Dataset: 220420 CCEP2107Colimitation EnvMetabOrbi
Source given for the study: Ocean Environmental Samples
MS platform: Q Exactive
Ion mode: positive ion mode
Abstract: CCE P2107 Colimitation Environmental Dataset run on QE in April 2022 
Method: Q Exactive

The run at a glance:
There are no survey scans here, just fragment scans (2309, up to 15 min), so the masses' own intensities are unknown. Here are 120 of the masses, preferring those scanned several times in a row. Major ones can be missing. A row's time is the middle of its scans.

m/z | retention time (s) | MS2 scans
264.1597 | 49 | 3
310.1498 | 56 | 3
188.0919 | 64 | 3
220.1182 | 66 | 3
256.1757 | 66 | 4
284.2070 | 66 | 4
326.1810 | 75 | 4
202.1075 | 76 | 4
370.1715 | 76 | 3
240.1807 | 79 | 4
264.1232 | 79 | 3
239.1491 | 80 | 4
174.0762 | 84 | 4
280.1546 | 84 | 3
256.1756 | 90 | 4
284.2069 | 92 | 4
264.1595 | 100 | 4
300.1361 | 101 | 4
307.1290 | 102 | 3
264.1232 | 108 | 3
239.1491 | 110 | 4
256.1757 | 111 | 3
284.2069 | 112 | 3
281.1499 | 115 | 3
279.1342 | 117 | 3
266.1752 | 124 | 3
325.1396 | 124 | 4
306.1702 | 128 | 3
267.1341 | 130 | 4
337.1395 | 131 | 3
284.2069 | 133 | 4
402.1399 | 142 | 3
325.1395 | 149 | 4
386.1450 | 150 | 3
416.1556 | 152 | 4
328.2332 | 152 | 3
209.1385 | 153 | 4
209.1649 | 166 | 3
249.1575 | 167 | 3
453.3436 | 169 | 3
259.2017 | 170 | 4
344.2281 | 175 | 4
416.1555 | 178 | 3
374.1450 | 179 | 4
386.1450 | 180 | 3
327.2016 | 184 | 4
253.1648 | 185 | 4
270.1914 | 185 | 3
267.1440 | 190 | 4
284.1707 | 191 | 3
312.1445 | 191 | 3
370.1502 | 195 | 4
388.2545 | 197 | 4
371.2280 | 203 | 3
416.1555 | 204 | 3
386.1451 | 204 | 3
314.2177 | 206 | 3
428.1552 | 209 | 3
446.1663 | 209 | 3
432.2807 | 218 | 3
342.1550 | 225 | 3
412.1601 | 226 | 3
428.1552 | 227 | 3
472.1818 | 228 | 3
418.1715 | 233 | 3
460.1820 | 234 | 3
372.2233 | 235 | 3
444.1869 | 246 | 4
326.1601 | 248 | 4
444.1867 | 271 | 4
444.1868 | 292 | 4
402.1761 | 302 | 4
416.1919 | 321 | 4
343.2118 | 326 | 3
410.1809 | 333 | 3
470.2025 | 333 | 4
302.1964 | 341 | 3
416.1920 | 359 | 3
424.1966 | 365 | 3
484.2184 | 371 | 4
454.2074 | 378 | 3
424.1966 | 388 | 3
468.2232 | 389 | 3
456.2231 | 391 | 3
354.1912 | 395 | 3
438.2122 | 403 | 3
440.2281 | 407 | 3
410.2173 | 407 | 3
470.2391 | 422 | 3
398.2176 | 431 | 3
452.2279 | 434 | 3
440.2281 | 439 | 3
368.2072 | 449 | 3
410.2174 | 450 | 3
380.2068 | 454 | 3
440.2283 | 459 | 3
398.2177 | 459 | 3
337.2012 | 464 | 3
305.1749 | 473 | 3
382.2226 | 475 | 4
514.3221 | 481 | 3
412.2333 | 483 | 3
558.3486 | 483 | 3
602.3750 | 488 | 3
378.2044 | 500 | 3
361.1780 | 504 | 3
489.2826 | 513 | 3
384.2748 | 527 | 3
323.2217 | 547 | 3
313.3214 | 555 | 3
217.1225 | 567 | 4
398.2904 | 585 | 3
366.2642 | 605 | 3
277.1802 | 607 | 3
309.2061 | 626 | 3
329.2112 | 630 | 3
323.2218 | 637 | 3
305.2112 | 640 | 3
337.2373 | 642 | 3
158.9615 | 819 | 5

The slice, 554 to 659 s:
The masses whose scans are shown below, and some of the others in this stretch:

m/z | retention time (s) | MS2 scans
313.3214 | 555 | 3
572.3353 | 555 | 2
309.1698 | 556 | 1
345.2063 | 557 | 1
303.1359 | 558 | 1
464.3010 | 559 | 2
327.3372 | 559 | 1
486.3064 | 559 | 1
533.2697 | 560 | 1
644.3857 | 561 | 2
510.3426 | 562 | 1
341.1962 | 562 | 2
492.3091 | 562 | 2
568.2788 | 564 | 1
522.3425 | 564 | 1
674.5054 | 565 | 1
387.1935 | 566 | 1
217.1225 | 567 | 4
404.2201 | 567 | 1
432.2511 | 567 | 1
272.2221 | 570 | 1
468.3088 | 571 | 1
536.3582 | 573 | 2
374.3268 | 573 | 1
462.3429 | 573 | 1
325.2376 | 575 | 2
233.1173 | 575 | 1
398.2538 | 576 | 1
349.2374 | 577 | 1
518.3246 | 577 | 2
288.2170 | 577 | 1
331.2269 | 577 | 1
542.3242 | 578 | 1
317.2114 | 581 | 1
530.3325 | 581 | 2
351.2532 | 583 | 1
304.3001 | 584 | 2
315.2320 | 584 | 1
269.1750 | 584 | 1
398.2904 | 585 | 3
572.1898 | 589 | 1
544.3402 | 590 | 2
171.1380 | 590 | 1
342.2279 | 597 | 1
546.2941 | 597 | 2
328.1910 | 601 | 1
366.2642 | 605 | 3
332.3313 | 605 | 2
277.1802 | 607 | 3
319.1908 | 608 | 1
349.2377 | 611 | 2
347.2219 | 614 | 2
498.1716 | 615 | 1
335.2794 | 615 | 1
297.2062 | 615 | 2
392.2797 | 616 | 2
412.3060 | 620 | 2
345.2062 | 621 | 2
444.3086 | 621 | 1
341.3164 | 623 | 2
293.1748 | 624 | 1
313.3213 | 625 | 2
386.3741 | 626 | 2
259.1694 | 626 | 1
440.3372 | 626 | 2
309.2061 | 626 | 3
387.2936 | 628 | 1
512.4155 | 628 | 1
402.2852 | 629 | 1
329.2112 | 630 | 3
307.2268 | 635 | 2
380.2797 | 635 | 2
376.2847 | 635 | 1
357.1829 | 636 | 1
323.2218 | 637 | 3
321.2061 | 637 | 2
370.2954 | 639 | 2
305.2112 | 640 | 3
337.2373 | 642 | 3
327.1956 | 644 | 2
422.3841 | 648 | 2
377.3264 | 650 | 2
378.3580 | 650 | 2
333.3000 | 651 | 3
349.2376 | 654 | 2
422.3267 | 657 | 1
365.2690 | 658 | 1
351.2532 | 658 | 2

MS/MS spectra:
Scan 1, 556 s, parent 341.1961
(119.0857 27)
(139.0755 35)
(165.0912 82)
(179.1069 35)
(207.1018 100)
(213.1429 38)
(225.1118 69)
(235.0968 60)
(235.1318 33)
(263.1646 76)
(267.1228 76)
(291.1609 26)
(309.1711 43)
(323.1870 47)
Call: Ion C18H29O6+, likely [M+H]+ of C18H28O6; structure open.
Peak assignments: 119.0857: C9H11+; 139.0755: C8H11O2+; 165.0912: C10H13O2+ (C8H16O4 lost); 179.1069: C11H15O2+ (C7H14O4 lost); 207.1018: C12H15O3+ (C6H14O3 lost); 225.1118: C12H17O4+ (C6H12O2 lost); 263.1646: C16H23O3+ (C2H6O3 lost); 267.1228: C14H19O5+ (C4H10O lost)

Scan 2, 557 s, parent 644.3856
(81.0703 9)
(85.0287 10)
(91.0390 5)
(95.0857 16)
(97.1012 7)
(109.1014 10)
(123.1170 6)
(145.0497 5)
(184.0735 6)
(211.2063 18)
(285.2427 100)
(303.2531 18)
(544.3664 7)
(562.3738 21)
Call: Best ion formula, uncertain: C29H58NO14+.
Peak assignments: 81.0703: C6H9+; 85.0287: C4H5O2+; 91.0390: C3H7O3+; 95.0857: C7H11+; 97.1012: C7H13+; 109.1014: C8H13+; 123.1170: C9H15+; 145.0497: C6H9O4+; 211.2063: C14H27O+; 285.2427: C17H33O3+; 303.2531: C17H35O4+

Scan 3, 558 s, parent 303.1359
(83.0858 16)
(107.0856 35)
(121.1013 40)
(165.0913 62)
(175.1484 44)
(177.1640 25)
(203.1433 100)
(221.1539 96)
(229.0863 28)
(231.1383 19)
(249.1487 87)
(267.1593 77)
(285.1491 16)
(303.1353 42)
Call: Neutral losses: HCl to 267.1593. Small ions: 165.0913 C10H13O2+, 121.1013 C9H13+, 107.0856 C8H11+, 83.0858 C6H11+. Formula: undetermined. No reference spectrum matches.

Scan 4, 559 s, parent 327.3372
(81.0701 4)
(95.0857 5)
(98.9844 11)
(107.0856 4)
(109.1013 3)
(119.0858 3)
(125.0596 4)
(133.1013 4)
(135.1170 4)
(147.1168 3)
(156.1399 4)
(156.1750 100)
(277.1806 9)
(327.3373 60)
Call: Best ion formula, uncertain: C20H43N2O+. A better scan would help confirm this.
Peak assignments: 95.0857: C7H11+; 107.0856: C8H11+; 156.1750: C10H22N+ (C10H21NO lost); 327.3373: C20H43N2O+ (precursor)

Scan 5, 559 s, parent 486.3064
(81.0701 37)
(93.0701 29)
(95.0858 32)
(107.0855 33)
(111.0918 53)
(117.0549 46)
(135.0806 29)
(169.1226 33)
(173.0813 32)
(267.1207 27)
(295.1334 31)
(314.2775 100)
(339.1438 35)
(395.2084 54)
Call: Ion C25H44NO8+, likely [M+NH4]+ of C25H40O8; structure open. A better scan would help confirm this.
Peak assignments: 81.0701: C6H9+; 93.0701: C7H9+; 95.0858: C7H11+; 107.0855: C8H11+; 117.0549: C5H9O3+; 135.0806: C9H11O+; 169.1226: C10H17O2+; 173.0813: C8H13O4+

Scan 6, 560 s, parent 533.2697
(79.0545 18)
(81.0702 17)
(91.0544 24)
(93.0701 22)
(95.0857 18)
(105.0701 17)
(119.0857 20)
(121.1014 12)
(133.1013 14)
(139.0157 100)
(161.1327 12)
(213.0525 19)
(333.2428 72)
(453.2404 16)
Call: Small ions: 161.1327 C12H17+, 133.1013 C10H13+, 121.1014 C9H13+, 119.0857 C9H11+, 105.0701 C8H9+, 95.0857 C7H11+, 93.0701 C7H9+, 91.0544 C7H7+, 81.0702 C6H9+, 79.0545 C6H7+. Formula: undetermined. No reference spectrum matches.

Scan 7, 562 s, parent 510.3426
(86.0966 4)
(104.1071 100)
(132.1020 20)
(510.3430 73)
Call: Likely LDGCC 18:4, CCC=CCC=CCC=CCC=CCCCCC(=O)OCC(O)COC(OCC[N+](C)(C)C)C(=O)[O-] or a close isomer (C28H47NO7, [M+H]+).
Peak assignments: 104.1071: C5H14NO+; 132.1020: C6H14NO2+; 510.3430: C28H48NO7+ (precursor)

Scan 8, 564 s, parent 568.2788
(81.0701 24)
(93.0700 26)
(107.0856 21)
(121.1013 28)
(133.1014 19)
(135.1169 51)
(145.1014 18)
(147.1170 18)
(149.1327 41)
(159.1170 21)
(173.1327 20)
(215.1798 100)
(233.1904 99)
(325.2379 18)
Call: Tentatively the lipid SQMG 16:3 (C25H42O11S, [M+NH4]+).
Peak assignments: 81.0701: C6H9+; 93.0700: C7H9+; 107.0856: C8H11+; 121.1013: C9H13+; 133.1014: C10H13+; 135.1169: C10H15+; 145.1014: C11H13+; 147.1170: C11H15+; 149.1327: C11H17+; 159.1170: C12H15+; 173.1327: C13H17+; 215.1798: C16H23+; 233.1904: C16H25O+; 325.2379: C19H33O4+

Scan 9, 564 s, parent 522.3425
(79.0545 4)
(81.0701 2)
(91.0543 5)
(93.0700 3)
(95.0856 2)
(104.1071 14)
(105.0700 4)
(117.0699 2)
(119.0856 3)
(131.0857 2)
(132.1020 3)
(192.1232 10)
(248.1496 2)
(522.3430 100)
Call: Best ion formula, uncertain: C29H48NO7+.
Peak assignments: 79.0545: C6H7+; 81.0701: C6H9+; 91.0543: C7H7+; 93.0700: C7H9+; 95.0856: C7H11+; 104.1071: C5H14NO+; 105.0700: C8H9+; 117.0699: C9H9+; 119.0856: C9H11+; 131.0857: C10H11+; 132.1020: C6H14NO2+; 192.1232: C8H18NO4+; 248.1496: C11H22NO5+; 522.3430: C29H48NO7+ (precursor)

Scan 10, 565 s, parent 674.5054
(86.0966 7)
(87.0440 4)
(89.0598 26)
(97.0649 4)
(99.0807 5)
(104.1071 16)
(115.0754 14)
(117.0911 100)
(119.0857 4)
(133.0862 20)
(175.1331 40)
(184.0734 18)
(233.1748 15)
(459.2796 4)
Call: Likely PPG (11), CC(O)COC(C)COC(C)COC(C)COC(C)COC(C)COC(C)COC(C)COC(C)COC(C)COC(C)CO or a close isomer (C33H68O12, [M+NH4]+).
Possible structures for C33H68O12 [M+NH4]+ (probability): PPG (11), CC(O)COC(C)COC(C)COC(C)COC(C)COC(C)COC(C)COC(C)COC(C)COC(C)COC(C)CO: 42%; other: 58%
Peak assignments: 87.0440: C4H7O2+; 89.0598: C4H9O2+; 99.0807: C6H11O+; 115.0754: C6H11O2+; 117.0911: C6H13O2+; 133.0862: C6H13O3+; 175.1331: C9H19O3+; 233.1748: C12H25O4+; 459.2796: C20H43O11+

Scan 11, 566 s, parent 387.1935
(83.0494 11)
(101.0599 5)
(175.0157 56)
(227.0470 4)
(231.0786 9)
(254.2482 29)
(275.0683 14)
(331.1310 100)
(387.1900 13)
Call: Ion C21H27N2O5+, likely [M+H]+ of C21H26N2O5; structure open.

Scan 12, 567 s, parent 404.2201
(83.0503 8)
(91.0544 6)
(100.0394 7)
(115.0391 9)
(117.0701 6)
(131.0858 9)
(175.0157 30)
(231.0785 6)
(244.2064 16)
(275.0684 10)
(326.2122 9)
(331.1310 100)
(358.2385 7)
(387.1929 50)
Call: Elutes with scan 11, and the two masses fit one molecule, C21H26N2O5, as [M+H]+ there and [M+NH4]+ here. Going by this scan only: Likely metal adduct ion.

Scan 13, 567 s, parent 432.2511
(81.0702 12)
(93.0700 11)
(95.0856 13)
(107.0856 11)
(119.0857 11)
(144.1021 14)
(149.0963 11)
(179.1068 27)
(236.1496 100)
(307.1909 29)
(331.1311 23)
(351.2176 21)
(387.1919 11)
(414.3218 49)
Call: Small ions: 149.0963 C10H13O+, 144.1021 C7H14NO2+, 119.0857 C9H11+, 107.0856 C8H11+, 95.0856 C7H11+, 93.0700 C7H9+, 81.0702 C6H9+. Formula: undetermined. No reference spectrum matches.

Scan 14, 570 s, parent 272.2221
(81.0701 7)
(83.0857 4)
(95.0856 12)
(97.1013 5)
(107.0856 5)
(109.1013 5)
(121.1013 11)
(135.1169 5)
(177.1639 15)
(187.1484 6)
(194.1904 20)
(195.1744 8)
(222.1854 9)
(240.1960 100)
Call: Composition C15H30NO3+; not identified further.
Peak assignments: 81.0701: C6H9+ (C9H21NO3 lost); 83.0857: C6H11+ (C9H19NO3 lost); 95.0856: C7H11+ (C8H19NO3 lost); 97.1013: C7H13+ (C8H17NO3 lost); 107.0856: C8H11+; 109.1013: C8H13+ (C7H17NO3 lost); 121.1013: C9H13+; 135.1169: C10H15+; 177.1639: C13H21+; 187.1484: C14H19+; 194.1904: C13H24N+ (C2H6O3 lost); 195.1744: C13H23O+ (C2H7NO2 lost); 222.1854: C14H24NO+; 240.1960: C14H26NO2+ (CH4O lost)

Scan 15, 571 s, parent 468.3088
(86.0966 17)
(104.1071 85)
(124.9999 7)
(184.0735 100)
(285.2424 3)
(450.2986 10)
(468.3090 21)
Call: Lipid: LPC 14:0 (C22H46NO7P, [M+H]+).
Peak assignments: 86.0966: C5H12N+; 104.1071: C5H14NO+; 124.9999: C2H6O4P+; 184.0735: C5H15NO4P+; 450.2986: C22H45NO6P+ (H2O lost); 468.3090: C22H47NO7P+ (precursor)

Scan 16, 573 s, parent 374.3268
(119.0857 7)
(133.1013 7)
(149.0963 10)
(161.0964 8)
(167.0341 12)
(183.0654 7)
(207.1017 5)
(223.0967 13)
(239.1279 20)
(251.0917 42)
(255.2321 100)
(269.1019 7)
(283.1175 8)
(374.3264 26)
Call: Best ion formula, uncertain: C21H44NO4+.
Possible structures for C21H44NO4 [M]+ (probability): bis(2-hydroxyethyl)-methyl-(2-tetradecanoyloxyethyl)azanium, CCCCCCCCCCCCCC(=O)OCC[N+](C)(CCO)CCO: 27%; other: 73%
Peak assignments: 119.0857: C9H11+; 133.1013: C10H13+; 149.0963: C10H13O+; 161.0964: C11H13O+; 255.2321: C16H31O2+ (C5H13NO2 lost); 374.3264: C21H44NO4+ (precursor)

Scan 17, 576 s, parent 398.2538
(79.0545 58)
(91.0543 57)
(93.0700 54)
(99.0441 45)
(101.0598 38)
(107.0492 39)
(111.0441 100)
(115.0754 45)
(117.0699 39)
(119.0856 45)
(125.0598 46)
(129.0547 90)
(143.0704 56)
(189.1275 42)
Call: Ion C21H36NO6+, likely [M+NH4]+ of C21H32O6; structure open.
Peak assignments: 79.0545: C6H7+; 91.0543: C7H7+; 93.0700: C7H9+; 99.0441: C5H7O2+; 101.0598: C5H9O2+; 107.0492: C7H7O+; 111.0441: C6H7O2+; 115.0754: C6H11O2+; 117.0699: C9H9+; 119.0856: C9H11+; 125.0598: C7H9O2+; 129.0547: C6H9O3+; 143.0704: C7H11O3+; 189.1275: C13H17O+

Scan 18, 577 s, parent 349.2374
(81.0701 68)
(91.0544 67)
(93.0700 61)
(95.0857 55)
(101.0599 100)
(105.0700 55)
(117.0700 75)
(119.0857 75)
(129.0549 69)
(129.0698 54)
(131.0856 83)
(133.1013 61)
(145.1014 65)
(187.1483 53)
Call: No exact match. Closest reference: FA 20:4;O ([M+H-H2O]+ 303.2319), shifted by +46.0055 (+CH2O2). (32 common, 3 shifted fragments) Ion formula C21H33O4+. Treat the relationship as a lead only.
Peak assignments: 81.0701: C6H9+; 91.0544: C7H7+; 93.0700: C7H9+; 95.0857: C7H11+; 101.0599: C5H9O2+; 105.0700: C8H9+; 117.0700: C9H9+; 119.0857: C9H11+; 129.0698: C10H9+; 131.0856: C10H11+; 133.1013: C10H13+; 145.1014: C11H13+; 187.1483: C14H19+ (C7H14O4 lost)

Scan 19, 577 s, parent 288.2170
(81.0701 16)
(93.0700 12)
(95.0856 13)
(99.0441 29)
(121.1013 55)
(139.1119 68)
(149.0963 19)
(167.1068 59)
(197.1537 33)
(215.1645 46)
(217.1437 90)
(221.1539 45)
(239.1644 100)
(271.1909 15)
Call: Composition C15H30NO4+; not identified further.
Peak assignments: 81.0701: C6H9+; 93.0700: C7H9+; 95.0856: C7H11+ (C8H19NO4 lost); 99.0441: C5H7O2+ (C10H23NO2 lost); 121.1013: C9H13+; 139.1119: C9H15O+ (C6H15NO3 lost); 149.0963: C10H13O+; 197.1537: C12H21O2+ (C3H9NO2 lost); 215.1645: C12H23O3+ (C3H7NO lost); 217.1437: C11H21O4+ (C4H9N lost); 221.1539: C14H21O2+; 239.1644: C14H23O3+; 271.1909: C15H27O4+ (NH3 lost)

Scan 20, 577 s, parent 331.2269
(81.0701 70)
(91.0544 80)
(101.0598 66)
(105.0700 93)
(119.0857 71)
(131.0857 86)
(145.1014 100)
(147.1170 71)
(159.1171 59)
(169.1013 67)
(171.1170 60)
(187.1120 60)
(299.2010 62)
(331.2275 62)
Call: Composition C21H31O3+; not identified further.
Peak assignments: 81.0701: C6H9+; 91.0544: C7H7+; 101.0598: C5H9O2+; 105.0700: C8H9+; 119.0857: C9H11+; 131.0857: C10H11+; 145.1014: C11H13+ (C10H18O3 lost); 147.1170: C11H15+ (C10H16O3 lost); 159.1171: C12H15+ (C9H16O3 lost); 169.1013: C13H13+ (C8H18O3 lost); 171.1170: C13H15+ (C8H16O3 lost); 187.1120: C13H15O+ (C8H16O2 lost); 299.2010: C20H27O2+ (CH4O lost); 331.2275: C21H31O3+ (precursor)

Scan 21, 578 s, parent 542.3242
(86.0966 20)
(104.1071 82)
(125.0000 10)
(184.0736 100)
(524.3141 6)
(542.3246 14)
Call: [M+H]+ of LPC 20:5, C28H48NO7P (rule-based lipid annotation).
Peak assignments: 86.0966: C5H12N+; 104.1071: C5H14NO+; 125.0000: C2H6O4P+; 184.0736: C5H15NO4P+; 524.3141: C28H47NO6P+ (H2O lost); 542.3246: C28H49NO7P+ (precursor)

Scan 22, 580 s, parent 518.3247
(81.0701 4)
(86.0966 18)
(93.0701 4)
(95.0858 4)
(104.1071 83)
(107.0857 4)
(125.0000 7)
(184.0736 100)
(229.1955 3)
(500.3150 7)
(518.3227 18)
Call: Lipid: LPC 18:3 (C26H48NO7P, [M+H]+).
Peak assignments: 86.0966: C5H12N+; 93.0701: C7H9+; 104.1071: C5H14NO+; 125.0000: C2H6O4P+; 184.0736: C5H15NO4P+; 500.3150: C26H47NO6P+ (H2O lost); 518.3227: C26H49NO7P+ (precursor)

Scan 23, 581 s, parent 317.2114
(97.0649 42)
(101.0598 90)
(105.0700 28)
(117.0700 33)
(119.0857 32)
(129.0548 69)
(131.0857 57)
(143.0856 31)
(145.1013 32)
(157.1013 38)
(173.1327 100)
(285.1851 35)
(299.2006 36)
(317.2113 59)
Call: Composition C20H29O3+; not identified further.
Peak assignments: 97.0649: C6H9O+; 101.0598: C5H9O2+; 105.0700: C8H9+; 117.0700: C9H9+; 119.0857: C9H11+ (C11H18O3 lost); 129.0548: C6H9O3+ (C14H20 lost); 131.0857: C10H11+ (C10H18O3 lost); 143.0856: C11H11+ (C9H18O3 lost); 145.1013: C11H13+ (C9H16O3 lost); 157.1013: C12H13+ (C8H16O3 lost); 173.1327: C13H17+ (C7H12O3 lost); 285.1851: C19H25O2+ (CH4O lost); 299.2006: C20H27O2+ (H2O lost); 317.2113: C20H29O3+ (precursor)

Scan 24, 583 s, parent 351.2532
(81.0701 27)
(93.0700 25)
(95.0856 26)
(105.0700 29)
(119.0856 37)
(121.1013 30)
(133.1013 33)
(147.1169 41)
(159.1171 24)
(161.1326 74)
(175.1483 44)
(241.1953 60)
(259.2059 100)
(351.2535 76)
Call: Composition C21H35O4+; not identified further.
Peak assignments: 81.0701: C6H9+; 93.0700: C7H9+; 95.0856: C7H11+; 105.0700: C8H9+; 119.0856: C9H11+; 121.1013: C9H13+; 133.1013: C10H13+; 147.1169: C11H15+; 159.1171: C12H15+ (C9H20O4 lost); 161.1326: C12H17+ (C9H18O4 lost); 175.1483: C13H19+ (C8H16O4 lost); 241.1953: C18H25+; 259.2059: C18H27O+ (C3H8O3 lost); 351.2535: C21H35O4+ (precursor)

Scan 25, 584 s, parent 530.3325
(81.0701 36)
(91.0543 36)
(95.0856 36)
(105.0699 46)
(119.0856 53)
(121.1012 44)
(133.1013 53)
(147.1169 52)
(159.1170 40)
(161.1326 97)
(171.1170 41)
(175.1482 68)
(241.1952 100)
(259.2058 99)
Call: Ion C27H48NO9+, likely [M+NH4]+ of C27H44O9; structure open.
Peak assignments: 81.0701: C6H9+; 91.0543: C7H7+; 95.0856: C7H11+; 105.0699: C8H9+; 119.0856: C9H11+; 121.1012: C9H13+; 133.1013: C10H13+; 147.1169: C11H15+; 159.1170: C12H15+; 161.1326: C12H17+; 171.1170: C13H15+; 175.1482: C13H19+; 241.1952: C18H25+; 259.2058: C18H27O+

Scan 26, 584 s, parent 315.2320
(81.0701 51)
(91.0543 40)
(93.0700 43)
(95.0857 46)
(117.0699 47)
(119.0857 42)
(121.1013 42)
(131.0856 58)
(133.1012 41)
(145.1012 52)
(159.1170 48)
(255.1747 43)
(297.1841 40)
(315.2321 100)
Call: Composition C21H31O2+; not identified further.
Peak assignments: 81.0701: C6H9+; 91.0543: C7H7+; 93.0700: C7H9+; 95.0857: C7H11+; 117.0699: C9H9+ (C12H22O2 lost); 119.0857: C9H11+ (C12H20O2 lost); 121.1013: C9H13+ (C12H18O2 lost); 131.0856: C10H11+ (C11H20O2 lost); 133.1012: C10H13+ (C11H18O2 lost); 145.1012: C11H13+ (C10H18O2 lost); 159.1170: C12H15+ (C9H16O2 lost); 255.1747: C18H23O+ (C3H8O lost); 315.2321: C21H31O2+ (precursor)

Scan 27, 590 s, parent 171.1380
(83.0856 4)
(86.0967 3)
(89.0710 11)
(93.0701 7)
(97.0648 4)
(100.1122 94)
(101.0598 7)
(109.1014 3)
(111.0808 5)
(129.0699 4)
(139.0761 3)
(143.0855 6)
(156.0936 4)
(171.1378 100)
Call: Ion C10H19O2+, likely [M+H]+ of C10H18O2; structure open.

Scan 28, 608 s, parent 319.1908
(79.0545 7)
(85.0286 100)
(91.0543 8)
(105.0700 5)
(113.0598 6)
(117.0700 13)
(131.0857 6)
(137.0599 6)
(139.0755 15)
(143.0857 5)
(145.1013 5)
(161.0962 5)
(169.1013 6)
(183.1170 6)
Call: Composition C19H27O4+; not identified further.
Peak assignments: 79.0545: C6H7+; 85.0286: C4H5O2+; 91.0543: C7H7+; 105.0700: C8H9+; 113.0598: C6H9O2+; 117.0700: C9H9+; 131.0857: C10H11+ (C9H16O4 lost); 137.0599: C8H9O2+ (C11H18O2 lost); 139.0755: C8H11O2+ (C11H16O2 lost); 143.0857: C11H11+ (C8H16O4 lost); 145.1013: C11H13+ (C8H14O4 lost); 161.0962: C11H13O+ (C8H14O3 lost); 169.1013: C13H13+ (C6H14O4 lost); 183.1170: C14H15+ (C5H12O4 lost)

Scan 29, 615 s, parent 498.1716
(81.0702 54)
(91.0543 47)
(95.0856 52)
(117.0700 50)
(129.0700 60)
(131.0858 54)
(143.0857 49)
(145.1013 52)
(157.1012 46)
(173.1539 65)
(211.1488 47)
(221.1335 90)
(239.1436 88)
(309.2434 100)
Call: Small ions: 173.1539 C10H21O2+, 157.1012 C12H13+, 145.1013 C11H13+, 143.0857 C11H11+, 131.0858 C10H11+, 129.0700 C10H9+, 117.0700 C9H9+, 95.0856 C7H11+, 91.0543 C7H7+, 81.0702 C6H9+. Formula: undetermined. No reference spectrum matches.

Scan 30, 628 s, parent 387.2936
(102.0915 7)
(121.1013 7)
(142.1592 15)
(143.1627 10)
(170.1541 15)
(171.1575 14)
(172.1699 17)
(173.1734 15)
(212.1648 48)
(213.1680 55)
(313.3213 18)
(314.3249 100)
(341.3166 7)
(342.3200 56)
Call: Best ion formula, uncertain: C21H40NO5+. What was isolated is the M+1 isotope of that ion.

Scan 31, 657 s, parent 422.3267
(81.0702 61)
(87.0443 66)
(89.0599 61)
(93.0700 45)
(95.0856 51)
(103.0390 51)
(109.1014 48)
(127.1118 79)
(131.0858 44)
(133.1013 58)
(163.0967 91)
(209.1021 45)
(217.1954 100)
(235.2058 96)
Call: Ion C25H44NO4+, likely [M+NH4]+ of C25H40O4; structure open.
Peak assignments: 81.0702: C6H9+; 87.0443: C4H7O2+; 93.0700: C7H9+; 95.0856: C7H11+; 103.0390: C4H7O3+; 109.1014: C8H13+; 127.1118: C8H15O+; 131.0858: C10H11+; 133.1013: C10H13+; 163.0967: C7H15O4+; 217.1954: C16H25+; 235.2058: C16H27O+ (C9H17NO3 lost)

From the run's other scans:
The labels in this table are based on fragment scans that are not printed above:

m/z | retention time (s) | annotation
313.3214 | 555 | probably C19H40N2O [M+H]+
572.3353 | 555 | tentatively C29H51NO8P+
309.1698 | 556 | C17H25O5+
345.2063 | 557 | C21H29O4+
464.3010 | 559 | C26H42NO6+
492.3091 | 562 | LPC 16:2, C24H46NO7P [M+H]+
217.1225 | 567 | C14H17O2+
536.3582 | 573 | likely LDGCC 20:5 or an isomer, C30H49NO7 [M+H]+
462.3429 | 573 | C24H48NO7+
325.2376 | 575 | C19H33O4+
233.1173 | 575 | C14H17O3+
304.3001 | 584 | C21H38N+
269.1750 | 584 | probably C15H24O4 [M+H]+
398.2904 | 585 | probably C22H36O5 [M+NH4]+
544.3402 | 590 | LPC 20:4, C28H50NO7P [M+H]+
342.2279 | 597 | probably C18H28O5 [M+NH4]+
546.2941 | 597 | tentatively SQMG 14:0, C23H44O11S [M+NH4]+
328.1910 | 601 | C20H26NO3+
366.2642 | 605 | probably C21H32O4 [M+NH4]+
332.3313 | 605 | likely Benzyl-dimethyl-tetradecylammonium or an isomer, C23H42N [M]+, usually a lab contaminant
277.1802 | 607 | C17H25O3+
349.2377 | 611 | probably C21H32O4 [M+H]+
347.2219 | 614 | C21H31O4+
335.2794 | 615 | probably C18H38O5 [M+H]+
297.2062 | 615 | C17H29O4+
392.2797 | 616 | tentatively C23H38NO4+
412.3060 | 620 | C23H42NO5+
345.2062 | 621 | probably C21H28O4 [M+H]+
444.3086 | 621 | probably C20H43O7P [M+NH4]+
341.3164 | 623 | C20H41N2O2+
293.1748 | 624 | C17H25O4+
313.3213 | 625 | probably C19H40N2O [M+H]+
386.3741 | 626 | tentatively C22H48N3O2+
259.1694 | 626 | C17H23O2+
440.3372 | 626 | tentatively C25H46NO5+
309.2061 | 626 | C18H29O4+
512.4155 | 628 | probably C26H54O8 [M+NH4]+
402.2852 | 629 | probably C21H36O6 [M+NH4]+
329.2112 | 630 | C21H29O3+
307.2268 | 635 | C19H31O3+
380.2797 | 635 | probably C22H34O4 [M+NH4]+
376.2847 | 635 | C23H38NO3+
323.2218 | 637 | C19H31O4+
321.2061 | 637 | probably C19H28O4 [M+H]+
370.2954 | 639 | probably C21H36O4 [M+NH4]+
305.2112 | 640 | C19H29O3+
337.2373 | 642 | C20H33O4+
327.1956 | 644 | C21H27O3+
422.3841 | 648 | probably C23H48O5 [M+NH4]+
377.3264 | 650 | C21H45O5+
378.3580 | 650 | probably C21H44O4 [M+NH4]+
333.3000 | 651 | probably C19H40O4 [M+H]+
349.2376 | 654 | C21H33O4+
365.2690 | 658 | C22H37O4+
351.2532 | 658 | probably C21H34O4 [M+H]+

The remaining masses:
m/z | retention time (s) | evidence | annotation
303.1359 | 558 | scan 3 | unlabelled
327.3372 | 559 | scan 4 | tentatively C20H43N2O+
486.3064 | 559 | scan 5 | probably C25H40O8 [M+NH4]+
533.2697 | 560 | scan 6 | unlabelled
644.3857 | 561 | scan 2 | tentatively C29H58NO14+
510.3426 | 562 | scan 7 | likely LDGCC 18:4 or an isomer, C28H47NO7 [M+H]+
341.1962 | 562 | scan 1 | probably C18H28O6 [M+H]+
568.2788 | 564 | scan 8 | tentatively SQMG 16:3, C25H42O11S [M+NH4]+
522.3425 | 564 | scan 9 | tentatively C29H48NO7+
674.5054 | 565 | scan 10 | likely PPG (11) or an isomer, C33H68O12 [M+NH4]+, usually a lab contaminant
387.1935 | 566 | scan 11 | probably C21H26N2O5 [M+H]+
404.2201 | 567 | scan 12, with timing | probably [M+NH4]+ of the molecule that gives 387.1935 (C21H26N2O5)
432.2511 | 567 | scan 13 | unlabelled
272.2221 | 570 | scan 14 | C15H30NO3+
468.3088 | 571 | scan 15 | LPC 14:0, C22H46NO7P [M+H]+
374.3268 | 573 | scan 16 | tentatively C21H44NO4+
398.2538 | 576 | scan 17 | probably C21H32O6 [M+NH4]+
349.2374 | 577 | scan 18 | C21H33O4+
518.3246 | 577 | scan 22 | LPC 18:3, C26H48NO7P [M+H]+
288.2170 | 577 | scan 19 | C15H30NO4+
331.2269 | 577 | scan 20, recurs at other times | C21H31O3+ (perhaps background, or a peak's tail)
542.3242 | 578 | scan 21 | LPC 20:5, C28H48NO7P [M+H]+
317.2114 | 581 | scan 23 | C20H29O3+
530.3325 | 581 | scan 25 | probably C27H44O9 [M+NH4]+
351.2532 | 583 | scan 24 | C21H35O4+
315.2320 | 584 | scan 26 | C21H31O2+
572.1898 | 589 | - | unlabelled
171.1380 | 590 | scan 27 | probably C10H18O2 [M+H]+
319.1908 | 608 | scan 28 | C19H27O4+
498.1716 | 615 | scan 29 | unlabelled
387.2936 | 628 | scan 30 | perhaps an isotope peak of C21H40NO5+
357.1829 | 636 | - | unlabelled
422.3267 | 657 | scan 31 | probably C25H40O4 [M+NH4]+

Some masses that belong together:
- At 566 s, 2 masses probably come from one molecule, C21H26N2O5: 387.1935 [M+H]+ and 404.2201 [M+NH4]+.